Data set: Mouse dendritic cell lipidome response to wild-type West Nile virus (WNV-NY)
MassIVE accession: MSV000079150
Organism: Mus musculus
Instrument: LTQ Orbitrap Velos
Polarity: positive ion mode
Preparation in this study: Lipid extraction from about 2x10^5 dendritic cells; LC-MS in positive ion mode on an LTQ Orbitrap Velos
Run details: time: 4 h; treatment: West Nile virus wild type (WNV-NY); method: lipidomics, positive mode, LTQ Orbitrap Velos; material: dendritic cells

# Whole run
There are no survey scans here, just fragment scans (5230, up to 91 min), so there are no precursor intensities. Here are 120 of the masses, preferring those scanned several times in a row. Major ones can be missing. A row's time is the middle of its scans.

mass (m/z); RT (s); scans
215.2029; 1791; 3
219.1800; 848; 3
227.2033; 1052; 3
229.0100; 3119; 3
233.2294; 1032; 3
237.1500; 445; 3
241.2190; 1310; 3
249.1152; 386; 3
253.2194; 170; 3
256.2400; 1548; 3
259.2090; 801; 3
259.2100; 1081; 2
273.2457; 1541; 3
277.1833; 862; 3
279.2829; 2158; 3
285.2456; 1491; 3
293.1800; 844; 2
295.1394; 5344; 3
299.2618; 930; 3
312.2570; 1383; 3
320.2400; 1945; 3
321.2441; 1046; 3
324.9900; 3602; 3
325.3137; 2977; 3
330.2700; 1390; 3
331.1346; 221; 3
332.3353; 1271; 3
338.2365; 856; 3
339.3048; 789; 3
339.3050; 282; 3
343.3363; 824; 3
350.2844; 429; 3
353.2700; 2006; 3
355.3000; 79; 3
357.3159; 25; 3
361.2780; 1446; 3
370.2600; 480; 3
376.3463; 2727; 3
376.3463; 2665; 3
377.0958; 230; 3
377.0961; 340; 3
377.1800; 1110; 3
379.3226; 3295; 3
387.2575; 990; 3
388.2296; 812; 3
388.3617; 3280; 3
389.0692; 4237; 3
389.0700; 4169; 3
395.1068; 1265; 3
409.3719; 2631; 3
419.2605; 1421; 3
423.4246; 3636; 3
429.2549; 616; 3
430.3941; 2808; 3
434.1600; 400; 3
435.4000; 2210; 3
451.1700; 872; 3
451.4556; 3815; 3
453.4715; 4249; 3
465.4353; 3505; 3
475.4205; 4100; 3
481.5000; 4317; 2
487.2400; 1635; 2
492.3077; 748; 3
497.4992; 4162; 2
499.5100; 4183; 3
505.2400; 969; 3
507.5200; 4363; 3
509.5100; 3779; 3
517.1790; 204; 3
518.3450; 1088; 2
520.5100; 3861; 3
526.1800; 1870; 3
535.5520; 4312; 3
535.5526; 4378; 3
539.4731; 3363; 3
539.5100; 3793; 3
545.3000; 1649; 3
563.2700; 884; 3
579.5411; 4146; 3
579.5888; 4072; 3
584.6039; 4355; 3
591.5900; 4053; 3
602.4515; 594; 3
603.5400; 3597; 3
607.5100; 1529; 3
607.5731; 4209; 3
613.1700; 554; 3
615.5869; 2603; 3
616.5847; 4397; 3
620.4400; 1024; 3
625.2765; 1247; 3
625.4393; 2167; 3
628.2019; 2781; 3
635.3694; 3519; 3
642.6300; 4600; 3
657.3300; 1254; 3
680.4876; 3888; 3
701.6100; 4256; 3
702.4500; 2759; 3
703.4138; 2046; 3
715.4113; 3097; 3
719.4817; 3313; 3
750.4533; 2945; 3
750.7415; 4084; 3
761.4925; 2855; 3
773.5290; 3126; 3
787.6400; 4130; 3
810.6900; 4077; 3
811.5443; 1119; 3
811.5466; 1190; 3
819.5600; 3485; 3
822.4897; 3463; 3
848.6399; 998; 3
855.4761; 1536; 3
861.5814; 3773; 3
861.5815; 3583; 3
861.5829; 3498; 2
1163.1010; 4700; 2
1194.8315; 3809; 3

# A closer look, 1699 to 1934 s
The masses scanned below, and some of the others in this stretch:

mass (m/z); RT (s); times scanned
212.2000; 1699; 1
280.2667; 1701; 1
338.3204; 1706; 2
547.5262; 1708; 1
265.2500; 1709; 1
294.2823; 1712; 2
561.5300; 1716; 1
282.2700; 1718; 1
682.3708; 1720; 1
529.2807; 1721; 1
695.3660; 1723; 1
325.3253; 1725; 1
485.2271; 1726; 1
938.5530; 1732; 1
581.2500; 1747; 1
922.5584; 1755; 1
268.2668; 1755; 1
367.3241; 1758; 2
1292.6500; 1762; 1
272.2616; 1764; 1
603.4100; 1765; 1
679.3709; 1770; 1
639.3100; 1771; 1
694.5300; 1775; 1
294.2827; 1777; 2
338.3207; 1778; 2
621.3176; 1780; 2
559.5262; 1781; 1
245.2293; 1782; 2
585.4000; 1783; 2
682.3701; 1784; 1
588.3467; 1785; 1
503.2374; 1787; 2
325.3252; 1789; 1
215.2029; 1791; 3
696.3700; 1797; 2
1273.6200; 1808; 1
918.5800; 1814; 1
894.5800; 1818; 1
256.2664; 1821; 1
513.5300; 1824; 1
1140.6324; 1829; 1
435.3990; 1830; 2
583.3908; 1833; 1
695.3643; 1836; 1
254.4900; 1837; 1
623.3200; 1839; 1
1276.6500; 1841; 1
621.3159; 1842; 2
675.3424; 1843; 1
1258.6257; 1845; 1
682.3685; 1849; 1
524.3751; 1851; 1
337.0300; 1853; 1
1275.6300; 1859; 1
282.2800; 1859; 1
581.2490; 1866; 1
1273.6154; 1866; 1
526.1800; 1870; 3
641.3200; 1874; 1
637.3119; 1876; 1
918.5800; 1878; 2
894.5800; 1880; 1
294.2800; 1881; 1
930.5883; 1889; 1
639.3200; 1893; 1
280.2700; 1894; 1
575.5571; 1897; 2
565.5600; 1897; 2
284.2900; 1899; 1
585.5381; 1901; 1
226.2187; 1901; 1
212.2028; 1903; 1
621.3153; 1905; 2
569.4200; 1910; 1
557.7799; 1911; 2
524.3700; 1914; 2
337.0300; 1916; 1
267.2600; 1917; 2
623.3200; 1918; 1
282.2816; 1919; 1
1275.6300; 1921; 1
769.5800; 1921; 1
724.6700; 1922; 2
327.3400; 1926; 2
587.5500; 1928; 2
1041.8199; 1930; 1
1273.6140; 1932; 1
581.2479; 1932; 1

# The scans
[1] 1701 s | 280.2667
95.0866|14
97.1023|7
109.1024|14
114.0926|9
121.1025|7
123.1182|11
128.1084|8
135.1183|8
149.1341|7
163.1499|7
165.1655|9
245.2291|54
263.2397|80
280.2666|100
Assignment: A weak lead: FA 18:2 amide, C18H33NO, [M+H]+. Estimated probability 0.56.
Peaks:
  m/z 280.2666 C18H34NO+ precursor
  m/z 263.2397 C18H31O+ (loss of NH3)
  m/z 245.2291 C18H29+ (loss of H2O + NH3)
  m/z 165.1655 C12H21+
  m/z 163.1499 C12H19+
  m/z 149.1341 C11H17+
  m/z 135.1183 C10H15+
  m/z 128.1084 C7H14NO+
  m/z 123.1182 C9H15+
  m/z 121.1025 C9H13+
  m/z 114.0926 C6H12NO+
  m/z 109.1024 C8H13+
  m/z 97.1023 C7H13+
  m/z 95.0866 C7H11+

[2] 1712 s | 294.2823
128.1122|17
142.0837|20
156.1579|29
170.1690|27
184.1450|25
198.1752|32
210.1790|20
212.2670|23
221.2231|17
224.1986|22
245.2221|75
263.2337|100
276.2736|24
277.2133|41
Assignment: Tentative composition C19H36NO+. This scan alone may not settle the call. Some main peaks are unassigned, so the spectrum may be mixed.

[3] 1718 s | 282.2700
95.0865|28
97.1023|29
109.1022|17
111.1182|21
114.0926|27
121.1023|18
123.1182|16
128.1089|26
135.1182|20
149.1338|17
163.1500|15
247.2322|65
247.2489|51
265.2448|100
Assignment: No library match. No formula scored well. Mass differences fit NH3 to 265.2448, H2O + NH3 to 247.2322.

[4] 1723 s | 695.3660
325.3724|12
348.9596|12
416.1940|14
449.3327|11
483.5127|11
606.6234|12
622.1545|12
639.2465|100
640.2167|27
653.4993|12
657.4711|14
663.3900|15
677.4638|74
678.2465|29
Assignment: Tentative composition C35H57N2O8P2+. This ion alone may not settle the call. Some main peaks are unassigned, so the spectrum may be mixed.

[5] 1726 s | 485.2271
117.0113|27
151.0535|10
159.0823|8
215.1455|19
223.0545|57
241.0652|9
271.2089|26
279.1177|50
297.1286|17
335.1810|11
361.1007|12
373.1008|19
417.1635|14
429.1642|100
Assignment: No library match. Tentative formulas, best first: C32H34ClO2+ 0.08. Mass differences fit C4H8 to 429.1642, C5H8 to 417.1635.

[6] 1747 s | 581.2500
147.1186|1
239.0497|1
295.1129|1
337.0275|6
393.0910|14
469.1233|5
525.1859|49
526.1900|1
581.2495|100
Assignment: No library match. Tentative formulas, best first: C25H41O15+ 0.41. Mass differences fit C4H8 to 525.1859.

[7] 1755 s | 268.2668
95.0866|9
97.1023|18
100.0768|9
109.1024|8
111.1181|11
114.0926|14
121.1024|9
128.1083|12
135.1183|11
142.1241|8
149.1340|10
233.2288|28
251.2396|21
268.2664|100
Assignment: A weak lead: FA 17:1 amide, C17H33NO, [M+H]+. Estimated probability 0.54.
Peaks:
  m/z 268.2664 C17H34NO+ precursor
  m/z 251.2396 C17H31O+ (loss of NH3)
  m/z 233.2288 C17H29+ (loss of H2O + NH3)
  m/z 142.1241 C8H16NO+
  m/z 135.1183 C10H15+
  m/z 128.1083 C7H14NO+
  m/z 121.1024 C9H13+
  m/z 114.0926 C6H12NO+
  m/z 111.1181 C8H15+
  m/z 109.1024 C8H13+
  m/z 100.0768 C5H10NO+
  m/z 97.1023 C7H13+
  m/z 95.0866 C7H11+

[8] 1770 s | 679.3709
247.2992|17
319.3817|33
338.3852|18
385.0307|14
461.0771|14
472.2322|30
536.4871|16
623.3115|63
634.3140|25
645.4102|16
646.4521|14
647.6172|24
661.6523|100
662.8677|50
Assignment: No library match. No formula scored well. Mass differences fit C2H7N to 634.3140, C4H8 to 623.3115.

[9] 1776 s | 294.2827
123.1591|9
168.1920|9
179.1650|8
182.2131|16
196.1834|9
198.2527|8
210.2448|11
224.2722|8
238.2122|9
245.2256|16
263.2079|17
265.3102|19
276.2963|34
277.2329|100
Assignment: Tentative composition C19H36NO+. This scan alone may not settle the call. Some main peaks are unassigned, so the spectrum may be mixed.

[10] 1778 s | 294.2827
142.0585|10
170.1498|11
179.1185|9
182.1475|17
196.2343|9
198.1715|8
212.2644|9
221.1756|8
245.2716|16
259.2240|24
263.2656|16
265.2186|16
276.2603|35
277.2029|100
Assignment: Tentative composition C19H36NO+. This scan alone may not settle the call. Some main peaks are unassigned, so the spectrum may be mixed.

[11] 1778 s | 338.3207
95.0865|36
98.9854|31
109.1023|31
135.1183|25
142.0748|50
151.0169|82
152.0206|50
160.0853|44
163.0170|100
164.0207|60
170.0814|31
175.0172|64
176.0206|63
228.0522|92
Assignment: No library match. No formula scored well.

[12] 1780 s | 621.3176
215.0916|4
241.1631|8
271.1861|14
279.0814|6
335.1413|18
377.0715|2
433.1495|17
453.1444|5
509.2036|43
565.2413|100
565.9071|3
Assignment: Composition C33H51O7P2+; not identified further. This scan alone may not settle the call. Some main peaks are unassigned, so the spectrum may be mixed.

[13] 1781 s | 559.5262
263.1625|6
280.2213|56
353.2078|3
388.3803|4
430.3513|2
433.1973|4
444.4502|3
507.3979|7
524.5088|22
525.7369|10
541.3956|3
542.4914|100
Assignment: Tentative composition C36H67N2O2+. This ion alone may not settle the call.

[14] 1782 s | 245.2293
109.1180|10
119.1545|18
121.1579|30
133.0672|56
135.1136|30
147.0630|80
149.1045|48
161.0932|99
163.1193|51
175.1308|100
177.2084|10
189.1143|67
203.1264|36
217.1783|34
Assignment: Tentative composition C18H29+. This scan alone may not settle the call. Some main peaks are unassigned, so the spectrum may be mixed.

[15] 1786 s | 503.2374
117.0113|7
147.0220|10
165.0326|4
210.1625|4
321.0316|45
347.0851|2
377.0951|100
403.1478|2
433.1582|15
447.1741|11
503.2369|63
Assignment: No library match. Tentative formulas, best first: C31H36O4P+ 0.64; C24H41O7P2+ 0.09. If right, neutral C31H35O4P, [M+H]+. If C31H36O4P+: peaks explained: 447.1741 C27H28O4P+, 433.1582 C26H26O4P+, 377.0951 C22H18O4P+, 321.0316 C18H10O4P+, 165.0326 C5H10O4P+, 147.0220 C5H8O3P+. Mass differences fit C4H8 to 447.1741.

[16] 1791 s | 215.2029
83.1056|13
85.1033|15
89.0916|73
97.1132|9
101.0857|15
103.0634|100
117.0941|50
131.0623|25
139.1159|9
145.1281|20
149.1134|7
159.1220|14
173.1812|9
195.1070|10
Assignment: Composition C13H27O2+; not identified further. This scan alone may not settle the call. Some main peaks are unassigned, so the spectrum may be mixed.

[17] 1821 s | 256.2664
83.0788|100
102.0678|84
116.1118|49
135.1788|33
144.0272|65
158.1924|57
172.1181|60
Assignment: Tentative composition C16H34NO+. This scan alone may not settle the call. Some main peaks are unassigned, so the spectrum may be mixed.

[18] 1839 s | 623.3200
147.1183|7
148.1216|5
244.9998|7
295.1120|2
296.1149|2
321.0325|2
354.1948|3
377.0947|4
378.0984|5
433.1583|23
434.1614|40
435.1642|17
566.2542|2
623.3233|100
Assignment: Ion C33H51O7P2+, likely [M+H]+ of C33H50O7P2; structure open. What was isolated is the M+2 isotope of that ion. Estimated probability 0.74.

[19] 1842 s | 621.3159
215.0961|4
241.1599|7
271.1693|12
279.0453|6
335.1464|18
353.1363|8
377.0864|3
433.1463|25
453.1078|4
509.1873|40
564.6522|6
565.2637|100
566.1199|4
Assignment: Composition C33H51O7P2+; not identified further. This scan alone may not settle the call.

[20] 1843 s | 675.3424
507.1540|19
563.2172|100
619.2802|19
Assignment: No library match. Tentative formulas, best first: C36H51O12+ 0.15. Mass differences fit C4H8 to 619.2802.

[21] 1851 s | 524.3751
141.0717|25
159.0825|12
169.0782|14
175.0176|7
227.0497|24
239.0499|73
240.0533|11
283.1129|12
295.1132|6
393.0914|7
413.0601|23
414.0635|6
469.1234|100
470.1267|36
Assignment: Composition C26H55NO7P+; not identified further.

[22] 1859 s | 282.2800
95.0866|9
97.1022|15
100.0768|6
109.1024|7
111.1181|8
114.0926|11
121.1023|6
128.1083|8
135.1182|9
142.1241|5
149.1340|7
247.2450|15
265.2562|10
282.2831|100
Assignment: A weak lead: FA 18:1 amide, C18H35NO, [M+H]+. Estimated probability 0.53.
Peaks:
  m/z 282.2831 C18H36NO+ precursor
  m/z 265.2562 C18H33O+ (loss of NH3)
  m/z 247.2450 C18H31+ (loss of H2O + NH3)
  m/z 149.1340 C11H17+
  m/z 142.1241 C8H16NO+
  m/z 135.1182 C10H15+
  m/z 128.1083 C7H14NO+
  m/z 121.1023 C9H13+
  m/z 114.0926 C6H12NO+
  m/z 111.1181 C8H15+
  m/z 109.1024 C8H13+
  m/z 100.0768 C5H10NO+
  m/z 97.1022 C7H13+
  m/z 95.0866 C7H11+

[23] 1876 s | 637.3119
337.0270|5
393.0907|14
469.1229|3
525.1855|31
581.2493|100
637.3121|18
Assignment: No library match. Tentative formulas, best first: C29H49O15+ 0.35. Mass differences fit C4H8 to 581.2493.

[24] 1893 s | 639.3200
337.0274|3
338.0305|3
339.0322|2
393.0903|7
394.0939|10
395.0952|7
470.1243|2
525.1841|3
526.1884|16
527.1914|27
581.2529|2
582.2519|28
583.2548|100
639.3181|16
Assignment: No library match. Tentative formulas, best first: C34H48NaO10+ 0.10. Mass differences fit C4H8 to 583.2548.

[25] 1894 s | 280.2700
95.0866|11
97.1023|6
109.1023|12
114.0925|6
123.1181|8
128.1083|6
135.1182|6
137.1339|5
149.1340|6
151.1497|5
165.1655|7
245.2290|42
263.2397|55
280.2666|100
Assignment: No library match. No formula scored well.

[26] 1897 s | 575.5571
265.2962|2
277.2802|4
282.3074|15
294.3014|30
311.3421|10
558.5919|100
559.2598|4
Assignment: Composition C37H71N2O2+; not identified further. This scan alone may not settle the call. Some main peaks are unassigned, so the spectrum may be mixed.

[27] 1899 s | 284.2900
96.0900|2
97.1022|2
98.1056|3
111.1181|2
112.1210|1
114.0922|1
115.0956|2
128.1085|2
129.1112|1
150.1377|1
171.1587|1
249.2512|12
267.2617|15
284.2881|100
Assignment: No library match. No formula scored well. Mass differences fit H2O + NH3 to 249.2512.

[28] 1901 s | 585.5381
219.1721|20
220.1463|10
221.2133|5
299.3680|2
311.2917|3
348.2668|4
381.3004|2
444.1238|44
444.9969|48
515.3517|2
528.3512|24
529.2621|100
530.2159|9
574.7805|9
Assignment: Tentative composition C36H70N2NaO2+. This ion alone may not settle the call. Some main peaks are unassigned, so the spectrum may be mixed.

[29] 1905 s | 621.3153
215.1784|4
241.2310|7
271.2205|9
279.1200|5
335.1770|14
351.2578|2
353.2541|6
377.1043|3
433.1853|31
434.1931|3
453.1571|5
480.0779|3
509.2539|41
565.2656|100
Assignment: Composition C33H51O7P2+; not identified further. This scan alone may not settle the call.

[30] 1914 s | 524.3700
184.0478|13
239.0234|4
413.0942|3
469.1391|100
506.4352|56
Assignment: Tentative composition C26H55NO7P+. Some main peaks are unassigned, so the spectrum may be mixed.

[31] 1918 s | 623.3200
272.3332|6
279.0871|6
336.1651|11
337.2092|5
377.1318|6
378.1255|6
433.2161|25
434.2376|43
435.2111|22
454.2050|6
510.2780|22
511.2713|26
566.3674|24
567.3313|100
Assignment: Tentative composition C33H51O7P2+. What was isolated is the M+2 isotope of that ion.

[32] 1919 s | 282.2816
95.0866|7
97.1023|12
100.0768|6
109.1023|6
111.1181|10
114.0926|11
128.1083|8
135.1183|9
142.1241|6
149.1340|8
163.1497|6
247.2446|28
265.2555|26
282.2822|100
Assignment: A weak lead: FA 18:1 amide, C18H35NO, [M+H]+. Estimated probability 0.53.
Peaks:
  m/z 282.2822 C18H36NO+ precursor
  m/z 265.2555 C18H33O+ (loss of NH3)
  m/z 247.2446 C18H31+ (loss of H2O + NH3)
  m/z 149.1340 C11H17+
  m/z 142.1241 C8H16NO+
  m/z 135.1183 C10H15+
  m/z 128.1083 C7H14NO+
  m/z 114.0926 C6H12NO+
  m/z 111.1181 C8H15+
  m/z 109.1023 C8H13+
  m/z 100.0768 C5H10NO+
  m/z 97.1023 C7H13+
  m/z 95.0866 C7H11+

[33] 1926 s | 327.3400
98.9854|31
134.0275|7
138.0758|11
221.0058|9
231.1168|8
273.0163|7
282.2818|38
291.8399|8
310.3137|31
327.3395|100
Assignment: Tentative composition C20H43N2O+.

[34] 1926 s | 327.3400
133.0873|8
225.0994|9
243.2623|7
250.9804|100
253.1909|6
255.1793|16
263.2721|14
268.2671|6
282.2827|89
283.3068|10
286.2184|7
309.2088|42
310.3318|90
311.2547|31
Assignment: Tentative composition C20H43N2O+. This scan alone may not settle the call.

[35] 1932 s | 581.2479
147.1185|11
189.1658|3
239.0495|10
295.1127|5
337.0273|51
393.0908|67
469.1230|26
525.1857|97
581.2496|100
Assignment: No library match. Tentative formulas, best first: C25H41O15+ 0.53. If right, neutral C25H40O15, [M+H]+. If C25H41O15+: fragments: 525.1857 C21H33O15+, 469.1230 C17H25O15+, 393.0908 C11H21O15+, 295.1127 C22H15O+, 147.1185 C11H15+. Mass differences fit C4H8 to 525.1857.

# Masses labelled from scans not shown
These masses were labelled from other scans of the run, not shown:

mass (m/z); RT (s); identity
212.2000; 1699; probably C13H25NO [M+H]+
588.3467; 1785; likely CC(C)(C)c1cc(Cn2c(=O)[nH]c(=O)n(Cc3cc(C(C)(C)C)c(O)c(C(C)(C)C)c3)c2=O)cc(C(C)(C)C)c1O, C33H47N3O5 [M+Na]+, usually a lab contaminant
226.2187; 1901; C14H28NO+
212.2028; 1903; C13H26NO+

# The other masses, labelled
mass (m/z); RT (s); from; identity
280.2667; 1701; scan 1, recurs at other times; tentatively FA 18:2 amide, C18H33NO [M+H]+ (perhaps background, or a peak's tail)
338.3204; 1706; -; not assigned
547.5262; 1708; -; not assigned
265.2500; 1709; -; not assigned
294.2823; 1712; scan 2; tentatively C19H36NO+ (the spectrum may be mixed)
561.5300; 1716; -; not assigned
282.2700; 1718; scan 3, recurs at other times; not assigned (perhaps background, or a peak's tail)
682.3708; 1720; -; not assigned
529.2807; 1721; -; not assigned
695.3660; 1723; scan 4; tentatively C35H57N2O8P2+ (the spectrum may be mixed)
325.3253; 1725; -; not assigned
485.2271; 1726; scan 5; not assigned
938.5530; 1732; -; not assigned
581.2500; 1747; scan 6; not assigned
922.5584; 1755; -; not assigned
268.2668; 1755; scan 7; tentatively FA 17:1 amide, C17H33NO [M+H]+, usually a lab contaminant
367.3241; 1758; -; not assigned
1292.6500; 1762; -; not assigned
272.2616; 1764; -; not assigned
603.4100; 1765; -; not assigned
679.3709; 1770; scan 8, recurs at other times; not assigned (perhaps background, or a peak's tail)
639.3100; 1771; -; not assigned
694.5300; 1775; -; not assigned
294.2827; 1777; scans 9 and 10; tentatively C19H36NO+ (the spectrum may be mixed)
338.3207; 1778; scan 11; not assigned
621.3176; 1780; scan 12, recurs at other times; probably C33H51O7P2+ (the spectrum may be mixed) (perhaps background, or a peak's tail)
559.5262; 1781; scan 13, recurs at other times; tentatively C36H67N2O2+ (perhaps background, or a peak's tail)
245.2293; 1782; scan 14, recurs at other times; tentatively C18H29+ (the spectrum may be mixed) (perhaps background, or a peak's tail)
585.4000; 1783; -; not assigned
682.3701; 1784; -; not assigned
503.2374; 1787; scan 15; not assigned
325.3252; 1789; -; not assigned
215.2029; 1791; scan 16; probably C13H27O2+ (the spectrum may be mixed)
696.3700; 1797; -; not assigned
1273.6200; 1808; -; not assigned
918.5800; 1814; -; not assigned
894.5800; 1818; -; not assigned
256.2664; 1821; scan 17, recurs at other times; tentatively C16H34NO+ (the spectrum may be mixed) (perhaps background, or a peak's tail)
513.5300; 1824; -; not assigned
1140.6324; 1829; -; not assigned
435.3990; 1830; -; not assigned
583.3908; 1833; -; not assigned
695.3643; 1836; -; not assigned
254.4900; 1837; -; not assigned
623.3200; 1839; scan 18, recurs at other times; perhaps an isotope peak of C33H51O7P2+ (perhaps background, or a peak's tail)
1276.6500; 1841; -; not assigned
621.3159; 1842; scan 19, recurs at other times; probably C33H51O7P2+ (perhaps background, or a peak's tail)
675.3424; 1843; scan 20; not assigned
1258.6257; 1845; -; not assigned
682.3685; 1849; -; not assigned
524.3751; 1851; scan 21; probably C26H55NO7P+
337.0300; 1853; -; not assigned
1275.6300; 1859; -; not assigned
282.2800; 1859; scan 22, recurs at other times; tentatively FA 18:1 amide, C18H35NO [M+H]+, usually a lab contaminant (perhaps background, or a peak's tail)
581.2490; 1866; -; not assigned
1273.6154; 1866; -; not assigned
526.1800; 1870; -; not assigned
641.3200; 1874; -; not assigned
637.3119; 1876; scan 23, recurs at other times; not assigned (perhaps background, or a peak's tail)
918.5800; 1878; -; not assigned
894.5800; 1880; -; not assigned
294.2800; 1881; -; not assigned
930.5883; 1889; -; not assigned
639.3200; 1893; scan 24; not assigned
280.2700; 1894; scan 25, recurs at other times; not assigned (perhaps background, or a peak's tail)
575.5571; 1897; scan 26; probably C37H71N2O2+ (the spectrum may be mixed)
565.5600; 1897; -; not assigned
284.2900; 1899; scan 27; not assigned
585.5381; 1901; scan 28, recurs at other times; tentatively C36H70N2NaO2+ (the spectrum may be mixed) (perhaps background, or a peak's tail)
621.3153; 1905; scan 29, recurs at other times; probably C33H51O7P2+ (perhaps background, or a peak's tail)
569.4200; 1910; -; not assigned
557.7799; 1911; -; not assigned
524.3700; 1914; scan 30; tentatively C26H55NO7P+ (the spectrum may be mixed)
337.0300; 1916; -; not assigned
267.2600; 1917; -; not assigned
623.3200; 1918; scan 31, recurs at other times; perhaps an isotope peak of C33H51O7P2+ (perhaps background, or a peak's tail)
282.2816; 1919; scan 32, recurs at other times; tentatively FA 18:1 amide, C18H35NO [M+H]+, usually a lab contaminant (perhaps background, or a peak's tail)
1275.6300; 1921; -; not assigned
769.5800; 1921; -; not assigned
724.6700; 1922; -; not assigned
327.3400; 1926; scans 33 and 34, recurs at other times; tentatively C20H43N2O+ (perhaps background, or a peak's tail)
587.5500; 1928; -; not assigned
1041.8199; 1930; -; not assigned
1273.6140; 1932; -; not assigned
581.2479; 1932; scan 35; not assigned